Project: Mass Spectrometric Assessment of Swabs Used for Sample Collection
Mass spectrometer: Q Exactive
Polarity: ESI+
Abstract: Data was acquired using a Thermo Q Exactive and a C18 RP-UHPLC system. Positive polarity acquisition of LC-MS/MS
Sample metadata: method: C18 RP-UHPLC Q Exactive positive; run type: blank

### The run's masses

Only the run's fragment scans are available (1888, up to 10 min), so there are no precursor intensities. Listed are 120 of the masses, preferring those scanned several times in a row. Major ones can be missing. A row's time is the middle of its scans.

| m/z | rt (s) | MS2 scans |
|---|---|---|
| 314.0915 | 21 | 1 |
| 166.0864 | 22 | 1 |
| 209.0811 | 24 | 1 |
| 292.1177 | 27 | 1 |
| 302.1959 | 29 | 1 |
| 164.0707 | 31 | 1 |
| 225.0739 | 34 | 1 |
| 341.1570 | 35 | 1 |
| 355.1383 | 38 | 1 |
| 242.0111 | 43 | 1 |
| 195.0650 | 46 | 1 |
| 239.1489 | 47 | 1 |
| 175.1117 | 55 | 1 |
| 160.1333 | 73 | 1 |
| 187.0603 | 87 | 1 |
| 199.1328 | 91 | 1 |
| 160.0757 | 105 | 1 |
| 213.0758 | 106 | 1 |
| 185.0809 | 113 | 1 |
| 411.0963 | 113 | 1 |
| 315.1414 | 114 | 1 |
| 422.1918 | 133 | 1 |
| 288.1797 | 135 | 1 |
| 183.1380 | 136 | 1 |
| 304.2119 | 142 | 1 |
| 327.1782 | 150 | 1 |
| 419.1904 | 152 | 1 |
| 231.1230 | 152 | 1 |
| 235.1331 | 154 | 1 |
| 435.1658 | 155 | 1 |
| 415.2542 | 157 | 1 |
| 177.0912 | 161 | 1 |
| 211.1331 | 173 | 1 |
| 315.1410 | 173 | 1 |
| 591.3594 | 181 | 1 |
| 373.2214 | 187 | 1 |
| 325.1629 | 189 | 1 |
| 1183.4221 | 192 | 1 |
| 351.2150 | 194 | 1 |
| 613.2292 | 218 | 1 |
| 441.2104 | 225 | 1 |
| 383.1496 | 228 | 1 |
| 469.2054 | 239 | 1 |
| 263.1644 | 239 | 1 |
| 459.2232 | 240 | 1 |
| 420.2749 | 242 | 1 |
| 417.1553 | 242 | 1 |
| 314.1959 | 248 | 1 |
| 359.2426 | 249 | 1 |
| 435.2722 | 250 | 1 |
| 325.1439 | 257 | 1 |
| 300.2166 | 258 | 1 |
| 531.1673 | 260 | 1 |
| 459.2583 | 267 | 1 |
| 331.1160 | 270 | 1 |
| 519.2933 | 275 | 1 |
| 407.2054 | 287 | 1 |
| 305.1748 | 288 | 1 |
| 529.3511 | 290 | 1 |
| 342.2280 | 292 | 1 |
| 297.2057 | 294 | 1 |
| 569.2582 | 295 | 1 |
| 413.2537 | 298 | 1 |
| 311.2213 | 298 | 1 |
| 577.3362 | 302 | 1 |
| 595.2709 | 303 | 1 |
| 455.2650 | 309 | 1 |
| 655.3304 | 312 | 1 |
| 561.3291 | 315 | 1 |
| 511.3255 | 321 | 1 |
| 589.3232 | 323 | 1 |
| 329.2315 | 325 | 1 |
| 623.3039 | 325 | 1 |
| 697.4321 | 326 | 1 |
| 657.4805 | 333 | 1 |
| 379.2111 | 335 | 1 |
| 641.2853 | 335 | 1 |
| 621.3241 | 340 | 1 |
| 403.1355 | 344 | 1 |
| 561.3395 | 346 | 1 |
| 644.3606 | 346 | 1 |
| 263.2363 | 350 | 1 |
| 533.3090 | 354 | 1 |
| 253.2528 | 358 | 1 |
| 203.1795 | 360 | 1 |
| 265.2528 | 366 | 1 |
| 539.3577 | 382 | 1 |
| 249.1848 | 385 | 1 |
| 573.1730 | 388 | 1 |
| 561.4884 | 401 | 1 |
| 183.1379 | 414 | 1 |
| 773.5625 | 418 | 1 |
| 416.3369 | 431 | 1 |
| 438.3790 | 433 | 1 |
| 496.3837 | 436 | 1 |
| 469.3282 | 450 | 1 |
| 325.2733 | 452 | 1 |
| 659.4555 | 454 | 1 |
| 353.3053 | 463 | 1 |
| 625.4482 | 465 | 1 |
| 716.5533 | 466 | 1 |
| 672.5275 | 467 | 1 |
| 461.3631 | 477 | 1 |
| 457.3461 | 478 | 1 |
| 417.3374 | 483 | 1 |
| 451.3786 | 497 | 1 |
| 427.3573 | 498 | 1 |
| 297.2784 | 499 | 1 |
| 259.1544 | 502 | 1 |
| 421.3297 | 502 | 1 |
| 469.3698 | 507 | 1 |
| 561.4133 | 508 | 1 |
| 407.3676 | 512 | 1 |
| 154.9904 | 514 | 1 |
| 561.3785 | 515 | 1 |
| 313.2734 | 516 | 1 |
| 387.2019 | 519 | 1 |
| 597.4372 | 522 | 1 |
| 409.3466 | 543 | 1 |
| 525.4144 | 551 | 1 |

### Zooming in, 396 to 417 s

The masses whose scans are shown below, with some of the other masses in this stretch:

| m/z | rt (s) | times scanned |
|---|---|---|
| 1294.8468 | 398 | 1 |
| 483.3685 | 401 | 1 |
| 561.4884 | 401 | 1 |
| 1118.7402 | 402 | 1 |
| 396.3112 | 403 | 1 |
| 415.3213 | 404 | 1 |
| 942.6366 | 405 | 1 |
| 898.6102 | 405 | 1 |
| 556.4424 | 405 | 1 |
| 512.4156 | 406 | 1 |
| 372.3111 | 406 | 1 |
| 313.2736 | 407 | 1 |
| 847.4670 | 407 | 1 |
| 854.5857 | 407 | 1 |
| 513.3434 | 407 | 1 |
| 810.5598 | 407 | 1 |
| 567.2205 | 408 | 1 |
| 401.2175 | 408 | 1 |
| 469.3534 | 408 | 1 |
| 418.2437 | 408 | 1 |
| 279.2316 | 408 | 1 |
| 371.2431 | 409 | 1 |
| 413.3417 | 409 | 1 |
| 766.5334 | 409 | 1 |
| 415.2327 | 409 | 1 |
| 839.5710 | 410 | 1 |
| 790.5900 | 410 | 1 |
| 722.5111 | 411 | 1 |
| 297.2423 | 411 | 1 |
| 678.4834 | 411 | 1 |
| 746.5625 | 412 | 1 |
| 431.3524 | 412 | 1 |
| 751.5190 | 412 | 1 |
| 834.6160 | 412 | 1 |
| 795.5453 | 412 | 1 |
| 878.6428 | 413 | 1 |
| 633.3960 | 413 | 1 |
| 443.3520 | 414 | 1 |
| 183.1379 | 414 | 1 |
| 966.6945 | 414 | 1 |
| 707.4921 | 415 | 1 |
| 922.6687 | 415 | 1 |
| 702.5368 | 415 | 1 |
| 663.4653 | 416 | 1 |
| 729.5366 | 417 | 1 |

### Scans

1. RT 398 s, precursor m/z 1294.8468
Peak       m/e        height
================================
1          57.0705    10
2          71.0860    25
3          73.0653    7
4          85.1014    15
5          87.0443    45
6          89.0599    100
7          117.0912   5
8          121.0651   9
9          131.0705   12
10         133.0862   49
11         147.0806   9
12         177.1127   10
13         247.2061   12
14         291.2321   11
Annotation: Low-mass fragments fit 131.0705 C6H11O3+, 121.0651 C8H9O+, 117.0912 C6H13O2+, 89.0599 C4H9O2+, 87.0443 C4H7O2+, 85.1014 C6H13+, 73.0653 C4H9O+, 71.0860 C5H11+, 57.0705 C4H9+.

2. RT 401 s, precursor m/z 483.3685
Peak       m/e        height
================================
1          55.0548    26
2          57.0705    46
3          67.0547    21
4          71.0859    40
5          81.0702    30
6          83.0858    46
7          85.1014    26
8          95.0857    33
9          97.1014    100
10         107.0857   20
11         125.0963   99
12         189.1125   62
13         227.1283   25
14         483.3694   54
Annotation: Candidate ion formulas, none certain: C28H51O6+ 0.89. If right, neutral C28H50O6, [M+H]+. If C28H51O6+: fragments: 227.1283 C12H19O4+, 189.1125 C9H17O4+, 107.0857 C8H11+, 97.1014 C7H13+, 95.0857 C7H11+, 85.1014 C6H13+, 83.0858 C6H11+, 81.0702 C6H9+, 71.0859 C5H11+, 67.0547 C5H7+, 57.0705 C4H9+, 55.0548 C4H7+.

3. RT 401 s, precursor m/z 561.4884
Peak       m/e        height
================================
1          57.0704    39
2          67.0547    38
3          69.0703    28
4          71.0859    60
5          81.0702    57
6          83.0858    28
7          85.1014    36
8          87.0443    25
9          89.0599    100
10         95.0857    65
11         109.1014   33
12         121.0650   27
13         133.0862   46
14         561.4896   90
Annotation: Tentative composition C36H65O4+. Estimated probability 0.56.
Peak assignments:
  57.0704 = C4H9+
  67.0547 = C5H7+
  69.0703 = C5H9+
  71.0859 = C5H11+
  81.0702 = C6H9+
  83.0858 = C6H11+
  85.1014 = C6H13+
  87.0443 = C4H7O2+
  95.0857 = C7H11+
  109.1014 = C8H13+
  121.0650 = C8H9O+
  561.4896 = C36H65O4+ (precursor)

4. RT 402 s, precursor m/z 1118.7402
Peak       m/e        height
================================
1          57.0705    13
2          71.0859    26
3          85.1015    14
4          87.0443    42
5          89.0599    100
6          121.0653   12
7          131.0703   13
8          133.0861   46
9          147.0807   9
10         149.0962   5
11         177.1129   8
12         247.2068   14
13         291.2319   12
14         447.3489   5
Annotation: Low-mass fragments fit 121.0653 C8H9O+, 89.0599 C4H9O2+, 87.0443 C4H7O2+, 85.1015 C6H13+, 71.0859 C5H11+, 57.0705 C4H9+.

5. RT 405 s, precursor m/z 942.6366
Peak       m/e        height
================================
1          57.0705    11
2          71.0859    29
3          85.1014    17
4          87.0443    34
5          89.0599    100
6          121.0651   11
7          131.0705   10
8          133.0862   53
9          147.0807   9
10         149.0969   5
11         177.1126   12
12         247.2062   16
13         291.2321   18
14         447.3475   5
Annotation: [M+NH4]+ of C47H88O17; a weak lead is CCCCCCCCCc1ccc(OCCOCCOCCOCCOCCOCCOCCOCCOCCOCCOCCOCCOCCOCCOCCOCCO)cc1 or something close to it. Estimated probability 0.52.
Peak assignments:
  57.0705 = C4H9+
  71.0859 = C5H11+
  85.1014 = C6H13+
  87.0443 = C4H7O2+
  89.0599 = C4H9O2+
  121.0651 = C8H9O+
  131.0705 = C6H11O3+
  147.0807 = C10H11O+
  149.0969 = C10H13O+
  177.1126 = C8H17O4+
  247.2062 = C17H27O+
  291.2321 = C19H31O2+
  447.3475 = C28H47O4+
Possible structures for C47H88O17 [M+NH4]+ (probability):
  CCCCCCCCCc1ccc(OCCOCCOCCOCCOCCOCCOCCOCCOCCOCCOCCOCCOCCOCCOCCOCCO)cc1 0.37
  CCCCCCC(C)(C)c1ccc(OCCOCCOCCOCCOCCOCCOCCOCCOCCOCCOCCOCCOCCOCCOCCOCCO)cc1 0.07
  CCCCCC(C)(CC)c1ccc(OCCOCCOCCOCCOCCOCCOCCOCCOCCOCCOCCOCCOCCOCCOCCOCCO)cc1 0.06
  CCCC(C)(CC(C)C)c1ccc(OCCOCCOCCOCCOCCOCCOCCOCCOCCOCCOCCOCCOCCOCCOCCOCCO)cc1 0.06
  something else 0.44

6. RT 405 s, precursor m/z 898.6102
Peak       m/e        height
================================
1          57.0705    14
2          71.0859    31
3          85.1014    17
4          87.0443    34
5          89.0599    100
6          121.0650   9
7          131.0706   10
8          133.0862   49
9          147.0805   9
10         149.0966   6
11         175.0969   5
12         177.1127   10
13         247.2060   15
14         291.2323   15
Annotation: [M+NH4]+ of C45H84O16; a weak lead is CCCCCCCCCc1ccc(OCCOCCOCCOCCOCCOCCOCCOCCOCCOCCOCCOCCOCCOCCOCCO)cc1 or something close to it. Estimated probability 0.52.
Peak assignments:
  57.0705 = C4H9+
  71.0859 = C5H11+
  85.1014 = C6H13+
  87.0443 = C4H7O2+
  89.0599 = C4H9O2+
  121.0650 = C8H9O+
  131.0706 = C6H11O3+
  147.0805 = C10H11O+
  149.0966 = C10H13O+
  175.0969 = C8H15O4+
  177.1127 = C8H17O4+
  247.2060 = C17H27O+
  291.2323 = C19H31O2+
Possible structures for C45H84O16 [M+NH4]+ (probability):
  CCCCCCCCCc1ccc(OCCOCCOCCOCCOCCOCCOCCOCCOCCOCCOCCOCCOCCOCCOCCO)cc1 0.39
  CCC(C)CCC(CC)c1ccc(OCCOCCOCCOCCOCCOCCOCCOCCOCCOCCOCCOCCOCCOCCOCCO)cc1 0.04
  something else 0.57

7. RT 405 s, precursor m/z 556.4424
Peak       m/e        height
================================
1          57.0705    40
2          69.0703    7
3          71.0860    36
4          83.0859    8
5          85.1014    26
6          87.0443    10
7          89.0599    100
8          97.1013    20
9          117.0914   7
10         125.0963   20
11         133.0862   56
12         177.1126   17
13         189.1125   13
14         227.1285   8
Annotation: Likely Octaethylene glycol monododecyl ether, CCCCCCCCCCCCOCCOCCOCCOCCOCCOCCOCCOCCO or a close isomer (C28H58O9, [M+NH4]+). Estimated probability 0.72. Likely class: Organooxygen compounds.
Peak assignments:
  57.0705 = C4H9+
  69.0703 = C5H9+
  71.0860 = C5H11+
  83.0859 = C6H11+
  85.1014 = C6H13+
  87.0443 = C4H7O2+
  89.0599 = C4H9O2+
  97.1013 = C7H13+
  117.0914 = C6H13O2+
  177.1126 = C8H17O4+
  189.1125 = C9H17O4+
  227.1285 = C12H19O4+

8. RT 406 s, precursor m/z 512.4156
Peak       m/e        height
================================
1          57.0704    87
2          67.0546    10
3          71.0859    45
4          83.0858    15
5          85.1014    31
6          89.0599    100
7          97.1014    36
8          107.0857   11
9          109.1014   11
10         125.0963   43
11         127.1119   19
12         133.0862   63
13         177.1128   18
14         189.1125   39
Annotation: [M+NH4]+ of C26H54O8; a weak lead is Dodecylheptaglycol, CCCCCCCCCCCCOCCOCCOCCOCCOCCOCCOCCO or something close to it. Estimated probability 0.50. Likely class: Organooxygen compounds.
Peak assignments:
  57.0704 = C4H9+
  67.0546 = C5H7+
  71.0859 = C5H11+
  83.0858 = C6H11+
  85.1014 = C6H13+
  89.0599 = C4H9O2+
  97.1014 = C7H13+
  107.0857 = C8H11+
  109.1014 = C8H13+
  127.1119 = C8H15O+
  177.1128 = C8H17O4+
  189.1125 = C9H17O4+

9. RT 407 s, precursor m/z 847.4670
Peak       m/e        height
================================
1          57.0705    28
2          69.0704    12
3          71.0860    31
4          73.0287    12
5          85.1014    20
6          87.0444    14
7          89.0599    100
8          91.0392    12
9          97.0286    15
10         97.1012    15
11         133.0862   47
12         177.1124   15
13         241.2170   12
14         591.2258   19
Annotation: Low-mass fragments fit 97.1012 C7H13+, 97.0286 C5H5O2+, 91.0392 C3H7O3+, 89.0599 C4H9O2+, 87.0444 C4H7O2+, 85.1014 C6H13+, 73.0287 C3H5O2+, 71.0860 C5H11+, 69.0704 C5H9+, 57.0705 C4H9+.

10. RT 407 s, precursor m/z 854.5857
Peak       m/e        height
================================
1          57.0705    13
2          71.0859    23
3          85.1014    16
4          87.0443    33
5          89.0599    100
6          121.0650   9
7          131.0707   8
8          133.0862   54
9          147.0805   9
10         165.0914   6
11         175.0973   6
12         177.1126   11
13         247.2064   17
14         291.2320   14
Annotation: [M+NH4]+ of C43H80O15; a weak lead is CCCCCCCCCc1ccc(OCCOCCOCCOCCOCCOCCOCCOCCOCCOCCOCCOCCOCCOCCO)cc1 or something close to it. Estimated probability 0.52. Likely class: Phenol ethers.
Peak assignments:
  57.0705 = C4H9+
  71.0859 = C5H11+
  85.1014 = C6H13+
  87.0443 = C4H7O2+
  89.0599 = C4H9O2+
  121.0650 = C8H9O+
  131.0707 = C6H11O3+
  147.0805 = C10H11O+
  165.0914 = C10H13O2+
  175.0973 = C8H15O4+
  177.1126 = C8H17O4+
  247.2064 = C17H27O+
  291.2320 = C19H31O2+
Possible structures for C43H80O15 [M+NH4]+ (probability):
  CCCCCCCCCc1ccc(OCCOCCOCCOCCOCCOCCOCCOCCOCCOCCOCCOCCOCCOCCO)cc1 0.33
  CCC(C)CCC(CC)c1ccc(OCCOCCOCCOCCOCCOCCOCCOCCOCCOCCOCCOCCOCCOCCO)cc1 0.06
  CCCCCCC(C)(C)c1ccc(OCCOCCOCCOCCOCCOCCOCCOCCOCCOCCOCCOCCOCCOCCO)cc1 0.04
  something else 0.57

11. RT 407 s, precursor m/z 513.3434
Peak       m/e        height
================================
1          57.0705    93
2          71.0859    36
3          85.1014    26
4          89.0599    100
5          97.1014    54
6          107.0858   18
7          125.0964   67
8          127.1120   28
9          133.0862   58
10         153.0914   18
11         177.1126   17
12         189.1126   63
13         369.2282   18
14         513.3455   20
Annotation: Candidate ion formulas, none certain: C28H49O8+ 0.56. If right, neutral C28H48O8, [M+H]+. If C28H49O8+: assigned ions: 369.2282 C20H33O6+, 189.1126 C9H17O4+, 153.0914 C9H13O2+, 127.1120 C8H15O+, 107.0858 C8H11+, 97.1014 C7H13+, 85.1014 C6H13+, 71.0859 C5H11+, 57.0705 C4H9+.

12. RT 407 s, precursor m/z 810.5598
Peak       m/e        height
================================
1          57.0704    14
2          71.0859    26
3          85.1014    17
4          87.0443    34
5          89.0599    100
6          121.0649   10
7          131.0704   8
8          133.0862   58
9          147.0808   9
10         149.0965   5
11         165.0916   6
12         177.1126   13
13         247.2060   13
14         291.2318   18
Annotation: [M+NH4]+ of C41H76O14; a weak lead is CCCCCCCCCc1ccc(OCCOCCOCCOCCOCCOCCOCCOCCOCCOCCOCCOCCOCCO)cc1 or something close to it. Estimated probability 0.52.
Peak assignments:
  57.0704 = C4H9+
  71.0859 = C5H11+
  85.1014 = C6H13+
  87.0443 = C4H7O2+
  89.0599 = C4H9O2+
  121.0649 = C8H9O+
  131.0704 = C6H11O3+
  147.0808 = C10H11O+
  149.0965 = C10H13O+
  165.0916 = C10H13O2+
  177.1126 = C8H17O4+
  247.2060 = C17H27O+
  291.2318 = C19H31O2+
Possible structures for C41H76O14 [M+NH4]+ (probability):
  CCCCCCCCCc1ccc(OCCOCCOCCOCCOCCOCCOCCOCCOCCOCCOCCOCCOCCO)cc1 0.23
  CCCCCCC(C)(C)c1ccc(OCCOCCOCCOCCOCCOCCOCCOCCOCCOCCOCCOCCOCCO)cc1 0.05
  CCC(C)CCC(CC)c1ccc(OCCOCCOCCOCCOCCOCCOCCOCCOCCOCCOCCOCCOCCO)cc1 0.05
  CCCCCC(C)(CC)c1ccc(OCCOCCOCCOCCOCCOCCOCCOCCOCCOCCOCCOCCOCCO)cc1 0.03
  something else 0.64

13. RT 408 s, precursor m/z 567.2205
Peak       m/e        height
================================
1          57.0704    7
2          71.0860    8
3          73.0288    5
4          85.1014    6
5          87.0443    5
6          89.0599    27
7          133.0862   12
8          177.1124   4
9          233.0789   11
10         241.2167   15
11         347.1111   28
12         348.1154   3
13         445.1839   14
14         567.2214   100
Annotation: Ion C29H36NaO10+, likely [M+Na]+ of C29H36O10; structure open. Estimated probability 0.74.
Peak assignments:
  57.0704 = C4H9+
  71.0860 = C5H11+
  73.0288 = C3H5O2+
  85.1014 = C6H13+
  87.0443 = C4H7O2+
  89.0599 = C4H9O2+
  177.1124 = C8H17O4+
  233.0789 = C11H14NaO4+
  241.2167 = C15H29O2+
  347.1111 = C16H20NaO7+
  445.1839 = C22H30NaO8+
  567.2214 = C29H36NaO10+ (precursor)
Possible structures for C29H36O10 [M+Na]+ (probability):
  10-Deacetylbaccatin III, CC(=O)OC12COC1CC(O)C1(C)C(=O)C(O)C3=C(C)C(O)CC(O)(C(OC(=O)c4ccccc4)C21)C3(C)C 0.23
  C=C(C)C12OC3(C)OC1C1C(O)C(C)(O)C(O)C4(O)C(O)C(C)=CC4C1(O3)C(C)C2OC(=O)c1ccccc1 0.07
  something else 0.70

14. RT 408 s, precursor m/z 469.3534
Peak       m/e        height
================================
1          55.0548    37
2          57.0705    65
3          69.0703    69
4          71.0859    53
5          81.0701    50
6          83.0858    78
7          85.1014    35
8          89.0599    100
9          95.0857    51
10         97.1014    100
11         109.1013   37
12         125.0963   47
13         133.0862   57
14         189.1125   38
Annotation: Candidate ion formulas, none certain: C27H49O6+ 0.79. If right, neutral C27H48O6, [M+H]+. If C27H49O6+: peaks explained: 189.1125 C9H17O4+, 109.1013 C8H13+, 97.1014 C7H13+, 95.0857 C7H11+, 85.1014 C6H13+, 83.0858 C6H11+, 81.0701 C6H9+, 71.0859 C5H11+, 69.0703 C5H9+, 57.0705 C4H9+, 55.0548 C4H7+.

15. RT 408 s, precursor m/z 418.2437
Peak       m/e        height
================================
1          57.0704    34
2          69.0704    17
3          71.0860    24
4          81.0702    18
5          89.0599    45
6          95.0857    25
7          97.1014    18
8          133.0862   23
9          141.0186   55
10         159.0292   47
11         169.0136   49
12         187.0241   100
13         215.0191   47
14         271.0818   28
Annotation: Tentative composition C20H36NO8+. Another ion of the same compound would help confirm this. Estimated probability 0.89.
Peak assignments:
  57.0704 = C4H9+
  69.0704 = C5H9+
  71.0860 = C5H11+
  81.0702 = C6H9+
  89.0599 = C4H9O2+
  95.0857 = C7H11+
  97.1014 = C7H13+
  141.0186 = C6H5O4+
  159.0292 = C6H7O5+
  169.0136 = C7H5O5+
  187.0241 = C7H7O6+
  215.0191 = C8H7O7+

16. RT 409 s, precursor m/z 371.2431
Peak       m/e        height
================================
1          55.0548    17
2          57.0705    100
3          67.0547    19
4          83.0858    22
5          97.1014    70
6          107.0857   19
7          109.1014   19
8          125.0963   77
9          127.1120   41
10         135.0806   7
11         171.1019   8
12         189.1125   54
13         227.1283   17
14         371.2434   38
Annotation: Tentative composition C20H35O6+. Estimated probability 0.88.
Peak assignments:
  55.0548 = C4H7+
  57.0705 = C4H9+
  67.0547 = C5H7+
  83.0858 = C6H11+
  97.1014 = C7H13+
  107.0857 = C8H11+
  109.1014 = C8H13+
  127.1120 = C8H15O+
  171.1019 = C9H15O3+
  189.1125 = C9H17O4+
  227.1283 = C12H19O4+
  371.2434 = C20H35O6+ (precursor)

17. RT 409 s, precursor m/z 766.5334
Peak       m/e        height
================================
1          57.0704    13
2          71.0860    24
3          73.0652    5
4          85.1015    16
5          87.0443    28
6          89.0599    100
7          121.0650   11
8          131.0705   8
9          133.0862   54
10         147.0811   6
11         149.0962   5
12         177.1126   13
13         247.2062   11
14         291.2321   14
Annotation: [M+NH4]+ of C39H72O13; a weak lead is CCCCCCCCCc1ccc(OCCOCCOCCOCCOCCOCCOCCOCCOCCOCCOCCOCCO)cc1 or something close to it. Estimated probability 0.52.
Peak assignments:
  57.0704 = C4H9+
  71.0860 = C5H11+
  73.0652 = C4H9O+
  85.1015 = C6H13+
  87.0443 = C4H7O2+
  89.0599 = C4H9O2+
  121.0650 = C8H9O+
  131.0705 = C6H11O3+
  147.0811 = C10H11O+
  149.0962 = C10H13O+
  177.1126 = C8H17O4+
  247.2062 = C17H27O+
  291.2321 = C19H31O2+
Possible structures for C39H72O13 [M+NH4]+ (probability):
  CCCCCCCCCc1ccc(OCCOCCOCCOCCOCCOCCOCCOCCOCCOCCOCCOCCO)cc1 0.33
  CCCCCCC(C)(C)c1ccc(OCCOCCOCCOCCOCCOCCOCCOCCOCCOCCOCCOCCO)cc1 0.04
  something else 0.63

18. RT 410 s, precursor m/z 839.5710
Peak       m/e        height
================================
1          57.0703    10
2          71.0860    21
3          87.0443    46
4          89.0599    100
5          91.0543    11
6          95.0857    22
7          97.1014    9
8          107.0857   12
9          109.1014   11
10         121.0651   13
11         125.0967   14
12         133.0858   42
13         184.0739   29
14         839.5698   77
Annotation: Tentative composition C41H84NaO15+. Another ion of the same compound would help confirm this. Estimated probability 0.53.
Peak assignments:
  57.0703 = C4H9+
  71.0860 = C5H11+
  87.0443 = C4H7O2+
  89.0599 = C4H9O2+
  91.0543 = C7H7+
  95.0857 = C7H11+
  97.1014 = C7H13+
  107.0857 = C8H11+
  109.1014 = C8H13+
  121.0651 = C8H9O+
  839.5698 = C41H84NaO15+ (precursor)

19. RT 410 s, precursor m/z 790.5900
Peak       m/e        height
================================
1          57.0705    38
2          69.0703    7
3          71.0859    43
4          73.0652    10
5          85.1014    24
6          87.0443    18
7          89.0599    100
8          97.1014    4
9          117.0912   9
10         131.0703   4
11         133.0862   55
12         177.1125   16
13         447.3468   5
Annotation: Ion C39H84NO14+, likely [M+NH4]+ of C39H80O14; structure open. Estimated probability 0.90. Likely class: Organooxygen compounds.
Peak assignments:
  57.0705 = C4H9+
  69.0703 = C5H9+
  71.0859 = C5H11+
  73.0652 = C4H9O+
  85.1014 = C6H13+
  87.0443 = C4H7O2+
  89.0599 = C4H9O2+
  97.1014 = C7H13+
  117.0912 = C6H13O2+
  131.0703 = C6H11O3+
  177.1125 = C8H17O4+
Possible structures for C39H80O14 [M+NH4]+ (probability):
  CCCCCCCCCCCCCOCCOCCOCCOCCOCCOCCOCCOCCOCCOCCOCCOCCOCCO 0.26
  CC(C)CCCCCCCCCCOCCOCCOCCOCCOCCOCCOCCOCCOCCOCCOCCOCCOCCO 0.05
  something else 0.69

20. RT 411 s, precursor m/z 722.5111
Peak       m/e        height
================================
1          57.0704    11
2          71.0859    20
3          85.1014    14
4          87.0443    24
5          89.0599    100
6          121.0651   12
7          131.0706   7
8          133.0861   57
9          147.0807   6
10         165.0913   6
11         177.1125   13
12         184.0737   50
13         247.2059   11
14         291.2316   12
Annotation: Tentative composition C41H73NO7P+. The call may need more than this one scan. Estimated probability 0.63.
Peak assignments:
  57.0704 = C4H9+
  71.0859 = C5H11+
  85.1014 = C6H13+
  87.0443 = C4H7O2+
  121.0651 = C8H9O+
  131.0706 = C6H11O3+
  147.0807 = C10H11O+
  165.0913 = C10H13O2+
  184.0737 = C5H15NO4P+
  247.2059 = C17H27O+
  291.2316 = C19H31O2+

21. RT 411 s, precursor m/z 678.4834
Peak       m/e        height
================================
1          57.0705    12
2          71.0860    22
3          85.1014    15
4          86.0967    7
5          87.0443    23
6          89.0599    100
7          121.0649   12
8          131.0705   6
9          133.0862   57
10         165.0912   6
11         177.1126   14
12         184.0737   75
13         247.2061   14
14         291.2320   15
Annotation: Low-mass fragments fit 131.0705 C6H11O3+, 121.0649 C8H9O+, 89.0599 C4H9O2+, 87.0443 C4H7O2+, 86.0967 C5H12N+, 85.1014 C6H13+, 71.0860 C5H11+, 57.0705 C4H9+.

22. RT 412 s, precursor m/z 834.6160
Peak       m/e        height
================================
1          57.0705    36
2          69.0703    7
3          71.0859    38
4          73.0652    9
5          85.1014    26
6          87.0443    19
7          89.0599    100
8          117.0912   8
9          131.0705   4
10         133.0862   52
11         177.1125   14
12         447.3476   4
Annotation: Ion C41H88NO15+, likely [M+NH4]+ of C41H84O15; structure open. Estimated probability 0.83. Likely class: Organooxygen compounds.
Peak assignments:
  57.0705 = C4H9+
  69.0703 = C5H9+
  71.0859 = C5H11+
  73.0652 = C4H9O+
  85.1014 = C6H13+
  87.0443 = C4H7O2+
  89.0599 = C4H9O2+
  117.0912 = C6H13O2+
  131.0705 = C6H11O3+
  177.1125 = C8H17O4+
  447.3476 = C28H47O4+
Possible structures for C41H84O15 [M+NH4]+ (probability):
  CCCCCCCCCCCCCOCCOCCOCCOCCOCCOCCOCCOCCOCCOCCOCCOCCOCCOCCO 0.28
  CC(C)CCCCCCCCCCOCCOCCOCCOCCOCCOCCOCCOCCOCCOCCOCCOCCOCCOCCO 0.06
  something else 0.66

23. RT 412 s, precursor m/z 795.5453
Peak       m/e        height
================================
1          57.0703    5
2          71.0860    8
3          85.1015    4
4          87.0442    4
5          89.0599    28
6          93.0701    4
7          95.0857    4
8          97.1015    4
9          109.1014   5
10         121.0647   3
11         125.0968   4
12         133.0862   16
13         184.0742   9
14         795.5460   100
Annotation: Appears at about the same time as scan 19, and together they fit one molecule, C39H80O14, as [M+NH4]+ there and [M+Na]+ here. From this scan alone: Low-mass fragments fit 109.1014 C8H13+, 97.1015 C7H13+, 95.0857 C7H11+, 93.0701 C7H9+, 89.0599 C4H9O2+, 87.0442 C4H7O2+, 85.1015 C6H13+, 71.0860 C5H11+, 57.0703 C4H9+.

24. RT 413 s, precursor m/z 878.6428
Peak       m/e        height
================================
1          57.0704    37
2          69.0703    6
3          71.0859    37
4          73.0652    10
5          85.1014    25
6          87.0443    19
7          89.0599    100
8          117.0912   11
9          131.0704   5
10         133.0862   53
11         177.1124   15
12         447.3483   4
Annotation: [M+NH4]+ of C43H88O16; a weak lead is CCCCCCCCCCCCCOCCOCCOCCOCCOCCOCCOCCOCCOCCOCCOCCOCCOCCOCCOCCO or something close to it. Estimated probability 0.51. Likely class: Organooxygen compounds.
Peak assignments:
  57.0704 = C4H9+
  69.0703 = C5H9+
  71.0859 = C5H11+
  73.0652 = C4H9O+
  85.1014 = C6H13+
  87.0443 = C4H7O2+
  89.0599 = C4H9O2+
  117.0912 = C6H13O2+
  131.0704 = C6H11O3+
  177.1124 = C8H17O4+
  447.3483 = C28H47O4+
Possible structures for C43H88O16 [M+NH4]+ (probability):
  CCCCCCCCCCCCCOCCOCCOCCOCCOCCOCCOCCOCCOCCOCCOCCOCCOCCOCCOCCO 0.28
  CC(C)CCCCCCCCCCOCCOCCOCCOCCOCCOCCOCCOCCOCCOCCOCCOCCOCCOCCOCCO 0.07
  something else 0.65

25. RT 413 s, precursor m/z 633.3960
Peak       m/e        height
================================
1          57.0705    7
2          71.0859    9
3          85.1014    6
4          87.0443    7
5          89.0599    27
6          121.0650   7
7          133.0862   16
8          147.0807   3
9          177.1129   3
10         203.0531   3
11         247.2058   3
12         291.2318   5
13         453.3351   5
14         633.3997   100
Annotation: Candidate ion formulas, none certain: C31H57N2O11+ 0.21. Losses from the precursor: C6H12O6 to 453.3351. Low-mass fragments fit 121.0650 C8H9O+, 89.0599 C4H9O2+, 87.0443 C4H7O2+, 85.1014 C6H13+, 71.0859 C5H11+, 57.0705 C4H9+.

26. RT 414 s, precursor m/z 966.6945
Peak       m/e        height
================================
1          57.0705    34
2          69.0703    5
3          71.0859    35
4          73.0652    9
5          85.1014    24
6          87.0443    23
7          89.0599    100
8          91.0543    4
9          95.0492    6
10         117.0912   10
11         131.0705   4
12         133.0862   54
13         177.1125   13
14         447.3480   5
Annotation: [M+NH4]+ of C47H96O18; a weak lead is CCCCCCCCCCCCCOCCOCCOCCOCCOCCOCCOCCOCCOCCOCCOCCOCCOCCOCCOCCOCCOCCO or something close to it. Estimated probability 0.51.
Peak assignments:
  57.0705 = C4H9+
  69.0703 = C5H9+
  71.0859 = C5H11+
  73.0652 = C4H9O+
  85.1014 = C6H13+
  87.0443 = C4H7O2+
  89.0599 = C4H9O2+
  91.0543 = C7H7+
  95.0492 = C6H7O+
  117.0912 = C6H13O2+
  131.0705 = C6H11O3+
  177.1125 = C8H17O4+
  447.3480 = C28H47O4+
Possible structures for C47H96O18 [M+NH4]+ (probability):
  CCCCCCCCCCCCCOCCOCCOCCOCCOCCOCCOCCOCCOCCOCCOCCOCCOCCOCCOCCOCCOCCO 0.28
  CC(C)CCCCCCCCCCOCCOCCOCCOCCOCCOCCOCCOCCOCCOCCOCCOCCOCCOCCOCCOCCOCCO 0.15
  something else 0.57

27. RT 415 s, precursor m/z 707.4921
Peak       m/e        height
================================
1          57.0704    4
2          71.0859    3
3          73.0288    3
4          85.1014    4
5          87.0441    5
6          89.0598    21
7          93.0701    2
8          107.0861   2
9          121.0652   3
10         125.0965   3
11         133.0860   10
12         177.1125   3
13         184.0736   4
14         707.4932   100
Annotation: Ion C35H72NaO12+, likely [M+Na]+ of C35H72O12; structure open. Estimated probability 0.89. Likely class: Organooxygen compounds. Another ion of the same compound would help confirm this.
Peak assignments:
  57.0704 = C4H9+
  71.0859 = C5H11+
  73.0288 = C3H5O2+
  85.1014 = C6H13+
  87.0441 = C4H7O2+
  89.0598 = C4H9O2+
  93.0701 = C7H9+
  107.0861 = C8H11+
  121.0652 = C8H9O+
  177.1125 = C8H17O4+
  707.4932 = C35H72NaO12+ (precursor)

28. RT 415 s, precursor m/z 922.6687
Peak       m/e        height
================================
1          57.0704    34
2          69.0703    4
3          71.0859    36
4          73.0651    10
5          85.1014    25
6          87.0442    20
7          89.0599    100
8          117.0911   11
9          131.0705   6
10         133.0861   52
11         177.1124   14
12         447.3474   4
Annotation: [M+NH4]+ of C45H92O17; a weak lead is CCCCCCCCCCCCCOCCOCCOCCOCCOCCOCCOCCOCCOCCOCCOCCOCCOCCOCCOCCOCCO or something close to it. Estimated probability 0.51.
Peak assignments:
  57.0704 = C4H9+
  69.0703 = C5H9+
  71.0859 = C5H11+
  73.0651 = C4H9O+
  85.1014 = C6H13+
  87.0442 = C4H7O2+
  89.0599 = C4H9O2+
  117.0911 = C6H13O2+
  131.0705 = C6H11O3+
  177.1124 = C8H17O4+
  447.3474 = C28H47O4+
Possible structures for C45H92O17 [M+NH4]+ (probability):
  CCCCCCCCCCCCCOCCOCCOCCOCCOCCOCCOCCOCCOCCOCCOCCOCCOCCOCCOCCOCCO 0.33
  CC(C)CCCCCCCCCCOCCOCCOCCOCCOCCOCCOCCOCCOCCOCCOCCOCCOCCOCCOCCOCCO 0.09
  something else 0.58

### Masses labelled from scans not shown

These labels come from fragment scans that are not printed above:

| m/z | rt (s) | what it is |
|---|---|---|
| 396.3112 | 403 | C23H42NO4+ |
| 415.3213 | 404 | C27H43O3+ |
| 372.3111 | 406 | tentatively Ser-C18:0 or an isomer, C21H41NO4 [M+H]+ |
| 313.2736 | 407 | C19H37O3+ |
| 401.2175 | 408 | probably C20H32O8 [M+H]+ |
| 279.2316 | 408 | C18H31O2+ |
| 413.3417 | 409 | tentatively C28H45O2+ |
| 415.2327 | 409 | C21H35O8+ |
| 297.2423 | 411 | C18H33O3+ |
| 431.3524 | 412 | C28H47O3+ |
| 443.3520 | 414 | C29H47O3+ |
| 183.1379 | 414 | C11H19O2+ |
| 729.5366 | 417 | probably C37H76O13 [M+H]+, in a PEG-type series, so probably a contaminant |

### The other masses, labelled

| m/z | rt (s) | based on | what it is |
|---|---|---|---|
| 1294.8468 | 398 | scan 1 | unassigned |
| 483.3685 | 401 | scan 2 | unassigned |
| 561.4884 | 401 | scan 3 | tentatively C36H65O4+ |
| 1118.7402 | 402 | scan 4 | unassigned |
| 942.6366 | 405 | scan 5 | tentatively CCCCCCCCCc1ccc(OCCOCCOCCOCCOCCOCCOCCOCCOCCOCCOCCOCCOCCOCCOCCOCCO)cc1 or an isomer, C47H88O17 [M+NH4]+, usually a lab contaminant |
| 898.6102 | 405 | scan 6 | tentatively CCCCCCCCCc1ccc(OCCOCCOCCOCCOCCOCCOCCOCCOCCOCCOCCOCCOCCOCCOCCO)cc1 or an isomer, C45H84O16 [M+NH4]+, usually a lab contaminant |
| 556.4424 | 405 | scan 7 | likely Octaethylene glycol monododecyl ether or an isomer, C28H58O9 [M+NH4]+, usually a lab contaminant |
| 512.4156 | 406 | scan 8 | tentatively Dodecylheptaglycol or an isomer, C26H54O8 [M+NH4]+, usually a lab contaminant |
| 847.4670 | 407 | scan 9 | unassigned |
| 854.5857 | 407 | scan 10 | tentatively CCCCCCCCCc1ccc(OCCOCCOCCOCCOCCOCCOCCOCCOCCOCCOCCOCCOCCOCCO)cc1 or an isomer, C43H80O15 [M+NH4]+, usually a lab contaminant |
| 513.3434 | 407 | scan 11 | unassigned |
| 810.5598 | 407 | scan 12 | tentatively CCCCCCCCCc1ccc(OCCOCCOCCOCCOCCOCCOCCOCCOCCOCCOCCOCCOCCO)cc1 or an isomer, C41H76O14 [M+NH4]+, usually a lab contaminant |
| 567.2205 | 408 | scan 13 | probably C29H36O10 [M+Na]+ |
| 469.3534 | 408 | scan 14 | unassigned |
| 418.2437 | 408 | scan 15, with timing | probably [M+NH4]+ of the molecule that gives 401.2175 (C20H32O8) |
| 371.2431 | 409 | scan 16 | tentatively C20H35O6+ |
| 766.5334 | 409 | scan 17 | tentatively CCCCCCCCCc1ccc(OCCOCCOCCOCCOCCOCCOCCOCCOCCOCCOCCOCCO)cc1 or an isomer, C39H72O13 [M+NH4]+, usually a lab contaminant |
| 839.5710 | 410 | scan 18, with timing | probably [M+Na]+ of the molecule that gives 834.6160 (C41H84O15), in a PEG-type series, so probably a contaminant |
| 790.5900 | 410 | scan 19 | probably C39H80O14 [M+NH4]+, in a PEG-type series, so probably a contaminant |
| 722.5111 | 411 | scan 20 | tentatively C41H73NO7P+ |
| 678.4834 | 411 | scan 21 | unassigned |
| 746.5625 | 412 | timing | probably [M+NH4]+ of the molecule that gives 729.5366 (C37H76O13), in a PEG-type series, so probably a contaminant |
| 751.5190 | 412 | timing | probably [M+Na]+ of the molecule that gives 729.5366 (C37H76O13), in a PEG-type series, so probably a contaminant |
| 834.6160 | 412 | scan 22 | probably C41H84O15 [M+NH4]+, in a PEG-type series, so probably a contaminant |
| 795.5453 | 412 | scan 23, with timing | probably [M+Na]+ of the molecule that gives 790.5900 (C39H80O14), in a PEG-type series, so probably a contaminant |
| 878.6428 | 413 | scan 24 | tentatively CCCCCCCCCCCCCOCCOCCOCCOCCOCCOCCOCCOCCOCCOCCOCCOCCOCCOCCOCCO or an isomer, C43H88O16 [M+NH4]+, usually a lab contaminant |
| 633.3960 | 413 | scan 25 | unassigned |
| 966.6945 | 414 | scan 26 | tentatively CCCCCCCCCCCCCOCCOCCOCCOCCOCCOCCOCCOCCOCCOCCOCCOCCOCCOCCOCCOCCOCCO or an isomer, C47H96O18 [M+NH4]+, usually a lab contaminant |
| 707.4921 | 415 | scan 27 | probably C35H72O12 [M+Na]+ |
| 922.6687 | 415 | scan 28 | tentatively CCCCCCCCCCCCCOCCOCCOCCOCCOCCOCCOCCOCCOCCOCCOCCOCCOCCOCCOCCOCCO or an isomer, C45H92O17 [M+NH4]+, usually a lab contaminant |
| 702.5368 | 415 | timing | probably [M+NH4]+ of the molecule that gives 707.4921 (C35H72O12) |
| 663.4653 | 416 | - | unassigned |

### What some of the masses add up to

- At 408 s, 2 masses probably come from one molecule, C20H32O8: 401.2175 [M+H]+ and 418.2437 [M+NH4]+.
- At 410 s, 2 masses probably come from one molecule, C39H80O14, in a PEG-type series, so probably a contaminant: 790.5900 [M+NH4]+ and 795.5453 [M+Na]+.
- At 412 s, 2 masses probably come from one molecule, C41H84O15, in a PEG-type series, so probably a contaminant: 834.6160 [M+NH4]+ and 839.5710 [M+Na]+.
- At 415 s, 2 masses probably come from one molecule, C35H72O12: 707.4921 [M+Na]+ and 702.5368 [M+NH4]+.
- At 417 s, 3 masses probably come from one molecule, C37H76O13, in a PEG-type series, so probably a contaminant: 729.5366 [M+H]+, 751.5190 [M+Na]+ and 746.5625 [M+NH4]+.